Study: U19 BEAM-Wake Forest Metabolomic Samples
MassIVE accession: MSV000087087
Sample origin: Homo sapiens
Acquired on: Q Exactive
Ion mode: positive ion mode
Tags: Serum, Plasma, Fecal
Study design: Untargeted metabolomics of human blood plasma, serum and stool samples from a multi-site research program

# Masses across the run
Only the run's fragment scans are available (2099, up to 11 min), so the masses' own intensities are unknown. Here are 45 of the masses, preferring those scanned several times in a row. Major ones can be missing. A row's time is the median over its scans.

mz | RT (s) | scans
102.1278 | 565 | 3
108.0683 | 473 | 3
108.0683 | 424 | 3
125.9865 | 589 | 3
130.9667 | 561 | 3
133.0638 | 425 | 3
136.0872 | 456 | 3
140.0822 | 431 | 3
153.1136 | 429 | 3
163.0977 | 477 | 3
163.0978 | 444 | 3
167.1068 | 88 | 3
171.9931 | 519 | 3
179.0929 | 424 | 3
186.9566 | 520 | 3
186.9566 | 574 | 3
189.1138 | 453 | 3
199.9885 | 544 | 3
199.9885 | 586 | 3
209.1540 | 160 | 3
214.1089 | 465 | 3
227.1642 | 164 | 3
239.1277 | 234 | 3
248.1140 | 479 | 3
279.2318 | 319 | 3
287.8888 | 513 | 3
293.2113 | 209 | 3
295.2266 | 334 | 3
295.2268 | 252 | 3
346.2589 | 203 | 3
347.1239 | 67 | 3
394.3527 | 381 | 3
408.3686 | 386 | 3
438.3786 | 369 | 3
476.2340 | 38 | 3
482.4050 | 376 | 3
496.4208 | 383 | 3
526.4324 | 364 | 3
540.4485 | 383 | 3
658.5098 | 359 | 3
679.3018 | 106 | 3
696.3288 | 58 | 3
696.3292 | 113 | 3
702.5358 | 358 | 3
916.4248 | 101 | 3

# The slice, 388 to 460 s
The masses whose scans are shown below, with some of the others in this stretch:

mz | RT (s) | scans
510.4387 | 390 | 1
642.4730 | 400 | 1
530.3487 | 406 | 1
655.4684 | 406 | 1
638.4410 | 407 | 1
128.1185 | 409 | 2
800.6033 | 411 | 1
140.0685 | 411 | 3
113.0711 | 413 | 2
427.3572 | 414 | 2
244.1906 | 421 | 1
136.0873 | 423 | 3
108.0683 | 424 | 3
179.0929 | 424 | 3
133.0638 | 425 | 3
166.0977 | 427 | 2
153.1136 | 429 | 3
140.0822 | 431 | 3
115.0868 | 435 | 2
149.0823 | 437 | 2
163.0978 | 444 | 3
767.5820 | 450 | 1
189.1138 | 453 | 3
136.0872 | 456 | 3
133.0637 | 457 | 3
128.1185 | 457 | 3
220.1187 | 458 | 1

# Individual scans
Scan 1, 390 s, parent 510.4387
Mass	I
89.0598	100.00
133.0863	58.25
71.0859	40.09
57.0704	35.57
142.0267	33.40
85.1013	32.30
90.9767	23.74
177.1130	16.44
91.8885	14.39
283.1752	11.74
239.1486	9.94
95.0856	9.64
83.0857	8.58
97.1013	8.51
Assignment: Tentatively CCCCCCCCCCCCCCCOCCOCCOCCOCCOCCOCCO or a related isomer (C27H56O7, [M+NH4]+). Class: Organooxygen compounds.
Assigned peaks: 283.1752: C12H27O7+ | 239.1486: C10H23O6+ | 97.1013: C7H13+ | 95.0856: C7H11+ | 85.1013: C6H13+ | 83.0857: C6H11+ | 71.0859: C5H11+ | 57.0704: C4H9+

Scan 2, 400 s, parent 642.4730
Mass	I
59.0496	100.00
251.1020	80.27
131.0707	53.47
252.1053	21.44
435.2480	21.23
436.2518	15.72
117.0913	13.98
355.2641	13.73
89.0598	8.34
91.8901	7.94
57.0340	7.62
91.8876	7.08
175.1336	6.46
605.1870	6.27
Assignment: Best ion formula, uncertain: C39H64NO6+.
Assigned peaks: 355.2641: C24H35O2+ | 175.1336: C9H19O3+ | 131.0707: C6H11O3+ | 117.0913: C6H13O2+ | 59.0496: C3H7O+ | 57.0340: C3H5O+

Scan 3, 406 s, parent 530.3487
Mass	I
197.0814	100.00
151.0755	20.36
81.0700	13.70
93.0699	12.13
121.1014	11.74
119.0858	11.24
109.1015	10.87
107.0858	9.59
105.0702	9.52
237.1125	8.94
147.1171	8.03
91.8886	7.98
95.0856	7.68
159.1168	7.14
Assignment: Best ion formula, uncertain: C31H48NO6+.
Assigned peaks: 237.1125: C13H17O4+ | 197.0814: C10H13O4+ | 159.1168: C12H15+ | 151.0755: C9H11O2+ | 147.1171: C11H15+ | 121.1014: C9H13+ | 119.0858: C9H11+ | 109.1015: C8H13+ | 107.0858: C8H11+ | 105.0702: C8H9+ | 95.0856: C7H11+ | 93.0699: C7H9+ | 81.0700: C6H9+

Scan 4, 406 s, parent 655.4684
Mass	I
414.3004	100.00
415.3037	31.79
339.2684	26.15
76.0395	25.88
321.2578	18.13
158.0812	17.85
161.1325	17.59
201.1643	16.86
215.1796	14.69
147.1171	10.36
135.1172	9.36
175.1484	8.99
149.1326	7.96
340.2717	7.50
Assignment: C39H63N2O6+; most likely C39H59NO6 as [M+NH4]+. No structure assigned. Class: Steroids and steroid derivatives.
Assigned peaks: 414.3004: C26H40NO3+ | 339.2684: C24H35O+ | 321.2578: C24H33+ | 215.1796: C16H23+ | 201.1643: C15H21+ | 175.1484: C13H19+ | 161.1325: C12H17+ | 158.0812: C7H12NO3+ | 149.1326: C11H17+ | 147.1171: C11H15+ | 135.1172: C10H15+ | 76.0395: C2H6NO2+
Ranked candidates for C39H59NO6 [M+NH4]+: CC(C)Cc1ccc(C(C)C(=O)OC2CCC3(C)C(C2)CC(O)C2C3CCC3(C)C(C(C)CCC(=O)NCC(=O)O)CCC23)cc1 (in silico), p=10% | CC(C)Cc1ccc(C(C)C(=O)OC2CC3CC(O)CCC3(C)C3CCC4(C)C(C(C)CCC(=O)NCC(=O)O)CCC4C23)cc1 (in silico), p=4% | none of these, p=86%

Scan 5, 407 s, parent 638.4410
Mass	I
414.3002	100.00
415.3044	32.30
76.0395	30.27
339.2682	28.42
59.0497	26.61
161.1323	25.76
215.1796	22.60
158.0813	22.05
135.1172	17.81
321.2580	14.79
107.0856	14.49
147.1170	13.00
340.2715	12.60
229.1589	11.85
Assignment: Elutes with scan 4, and together they fit one molecule, C39H59NO6, as [M+NH4]+ there and [M+H]+ here. So this ion is probably C39H60NO6+.
Assigned peaks: 414.3002: C26H40NO3+ | 339.2682: C24H35O+ | 321.2580: C24H33+ | 229.1589: C16H21O+ | 215.1796: C16H23+ | 161.1323: C12H17+ | 158.0813: C7H12NO3+ | 147.1170: C11H15+ | 135.1172: C10H15+ | 107.0856: C8H11+ | 76.0395: C2H6NO2+ | 59.0497: C3H7O+
Ranked candidates for C39H59NO6 [M+H]+: CC(C)Cc1ccc(C(C)C(=O)OC2CCC3(C)C(C2)CC(O)C2C3CCC3(C)C(C(C)CCC(=O)NCC(=O)O)CCC23)cc1 (in silico), p=14% | CC(C)Cc1ccc(C(C)C(=O)OC2CC3CC(O)CCC3(C)C3CCC4(C)C(C(C)CCC(=O)NCC(=O)O)CCC4C23)cc1 (in silico), p=4% | none of these, p=82%

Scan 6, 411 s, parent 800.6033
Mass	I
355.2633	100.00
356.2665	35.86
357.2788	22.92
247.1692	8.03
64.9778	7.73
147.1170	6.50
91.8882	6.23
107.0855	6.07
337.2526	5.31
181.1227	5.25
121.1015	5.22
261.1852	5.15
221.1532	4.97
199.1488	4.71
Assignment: Best ion formula, uncertain: C48H82NO8+.
Assigned peaks: 357.2788: C24H37O2+ | 355.2633: C24H35O2+ | 337.2526: C24H33O+ | 261.1852: C17H25O2+ | 247.1692: C16H23O2+ | 221.1532: C14H21O2+ | 199.1488: C15H19+ | 181.1227: C11H17O2+ | 147.1170: C11H15+ | 121.1015: C9H13+ | 107.0855: C8H11+
Ranked candidates for C48H78O8 [M+NH4]+: CC(CCC(=O)O)C1CCC2C3C(O)CC4CC(OC(=O)CCC(C)C5CCC6C7C(O)CC8CC(O)CCC8(C)C7CC(O)C56C)CCC4(C)C3CCC12C, p=24% | CC(CCC(=O)OC1CCC2(C)C(C1)CC(O)C1C2CC(O)C2(C)C(C(C)CCC(=O)O)CCC12)C1CCC2C3CCC4CC(O)CCC4(C)C3CC(O)C12C, p=16% | CC(CCC(=O)OC1CCC2(C)C(C1)CC(O)C1C2CC(O)C2(C)C(C(C)CCC(=O)O)CCC12)C1CCC2C3C(O)CC4CC(O)CCC4(C)C3CCC12C, p=15% | none of these, p=45%

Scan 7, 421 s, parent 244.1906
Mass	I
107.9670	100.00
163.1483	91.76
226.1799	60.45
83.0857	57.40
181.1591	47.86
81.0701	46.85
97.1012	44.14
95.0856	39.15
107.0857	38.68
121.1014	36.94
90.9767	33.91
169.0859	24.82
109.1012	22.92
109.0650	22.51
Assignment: C13H26NO3+; most likely C13H25NO3 as [M+H]+. No structure assigned.
Assigned peaks: 226.1799: C13H24NO2+ (H2O lost) | 181.1591: C12H21O+ (CH5NO2 lost) | 163.1483: C12H19+ | 121.1014: C9H13+ | 109.1012: C8H13+ | 109.0650: C7H9O+ | 107.0857: C8H11+ | 97.1012: C7H13+ | 95.0856: C7H11+ | 83.0857: C6H11+ | 81.0701: C6H9+
Ranked candidates for C13H25NO3 [M+H]+: 13-amino-13-oxotridecanoic acid, NC(=O)CCCCCCCCCCCC(=O)O (in silico), p=12% | none of these, p=88%

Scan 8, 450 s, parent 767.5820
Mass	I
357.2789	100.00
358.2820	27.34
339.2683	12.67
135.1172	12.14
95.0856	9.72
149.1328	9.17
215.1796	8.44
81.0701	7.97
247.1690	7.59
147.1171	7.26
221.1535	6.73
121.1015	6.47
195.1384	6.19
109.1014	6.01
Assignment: Tentatively CC(CCC(=O)OC1CCC2(C)C(CCC3C2CC(O)C2(C)C(C(C)CCC(=O)O)CCC32)C1)C1CCC2C3CCC4CC(O)CCC4(C)C3CC(O)C12C or a related isomer (C48H78O7, [M+H]+). Class: Steroids and steroid derivatives.
Assigned peaks: 357.2789: C24H37O2+ | 339.2683: C24H35O+ | 247.1690: C16H23O2+ | 221.1535: C14H21O2+ | 215.1796: C16H23+ | 195.1384: C12H19O2+ | 149.1328: C11H17+ | 147.1171: C11H15+ | 135.1172: C10H15+ | 121.1015: C9H13+ | 109.1014: C8H13+ | 95.0856: C7H11+ | 81.0701: C6H9+

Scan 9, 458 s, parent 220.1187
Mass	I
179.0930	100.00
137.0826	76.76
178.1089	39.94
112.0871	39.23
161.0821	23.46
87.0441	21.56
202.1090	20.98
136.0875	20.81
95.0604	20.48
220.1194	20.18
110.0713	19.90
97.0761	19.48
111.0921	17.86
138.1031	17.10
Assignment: Best ion formula, uncertain: C10H14N5O+.
Assigned peaks: 220.1194: C10H14N5O+ (precursor) | 202.1090: C10H12N5+ (H2O lost) | 179.0930: C8H11N4O+ (C2H3N lost) | 178.1089: C8H12N5+ (C2H2O lost) | 161.0821: C8H9N4+ (C2H5NO lost) | 138.1031: C7H12N3+ (C3H2N2O lost) | 137.0826: C6H9N4+ (C4H5NO lost) | 136.0875: C7H10N3+ (C3H4N2O lost) | 112.0871: C5H10N3+ | 111.0921: C6H11N2+ | 110.0713: C5H8N3+ | 97.0761: C5H9N2+ | 95.0604: C5H7N2+

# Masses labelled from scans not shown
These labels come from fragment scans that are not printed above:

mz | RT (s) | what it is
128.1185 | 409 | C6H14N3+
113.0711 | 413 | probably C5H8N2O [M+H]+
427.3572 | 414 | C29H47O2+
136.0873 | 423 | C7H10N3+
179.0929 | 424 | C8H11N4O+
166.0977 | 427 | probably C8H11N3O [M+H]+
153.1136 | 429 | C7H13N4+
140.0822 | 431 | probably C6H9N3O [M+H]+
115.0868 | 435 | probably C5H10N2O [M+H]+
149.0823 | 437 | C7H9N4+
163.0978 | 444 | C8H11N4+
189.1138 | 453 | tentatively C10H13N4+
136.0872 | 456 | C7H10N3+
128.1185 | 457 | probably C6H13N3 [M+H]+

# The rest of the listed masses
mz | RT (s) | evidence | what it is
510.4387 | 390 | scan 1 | tentatively CCCCCCCCCCCCCCCOCCOCCOCCOCCOCCOCCO or an isomer, C27H56O7 [M+NH4]+, usually a lab contaminant
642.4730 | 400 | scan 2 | tentatively C39H64NO6+
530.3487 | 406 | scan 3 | tentatively C31H48NO6+
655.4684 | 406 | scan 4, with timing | probably [M+NH4]+ of the molecule that gives 638.4410 (C39H59NO6)
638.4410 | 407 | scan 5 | probably C39H59NO6 [M+H]+
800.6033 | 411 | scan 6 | tentatively C48H82NO8+
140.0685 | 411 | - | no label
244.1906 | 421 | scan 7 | probably C13H25NO3 [M+H]+
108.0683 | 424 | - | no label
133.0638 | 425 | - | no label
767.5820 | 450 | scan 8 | tentatively CC(CCC(=O)OC1CCC2(C)C(CCC3C2CC(O)C2(C)C(C(C)CCC(=O)O)CCC32)C1)C1CCC2C3CCC4CC(O)CCC4(C)C3CC(O)C12C or an isomer, C48H78O7 [M+H]+
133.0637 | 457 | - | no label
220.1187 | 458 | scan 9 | tentatively C10H14N5O+

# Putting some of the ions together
- At 407 s, 2 masses probably come from one molecule, C39H59NO6: 638.4410 [M+H]+ and 655.4684 [M+NH4]+.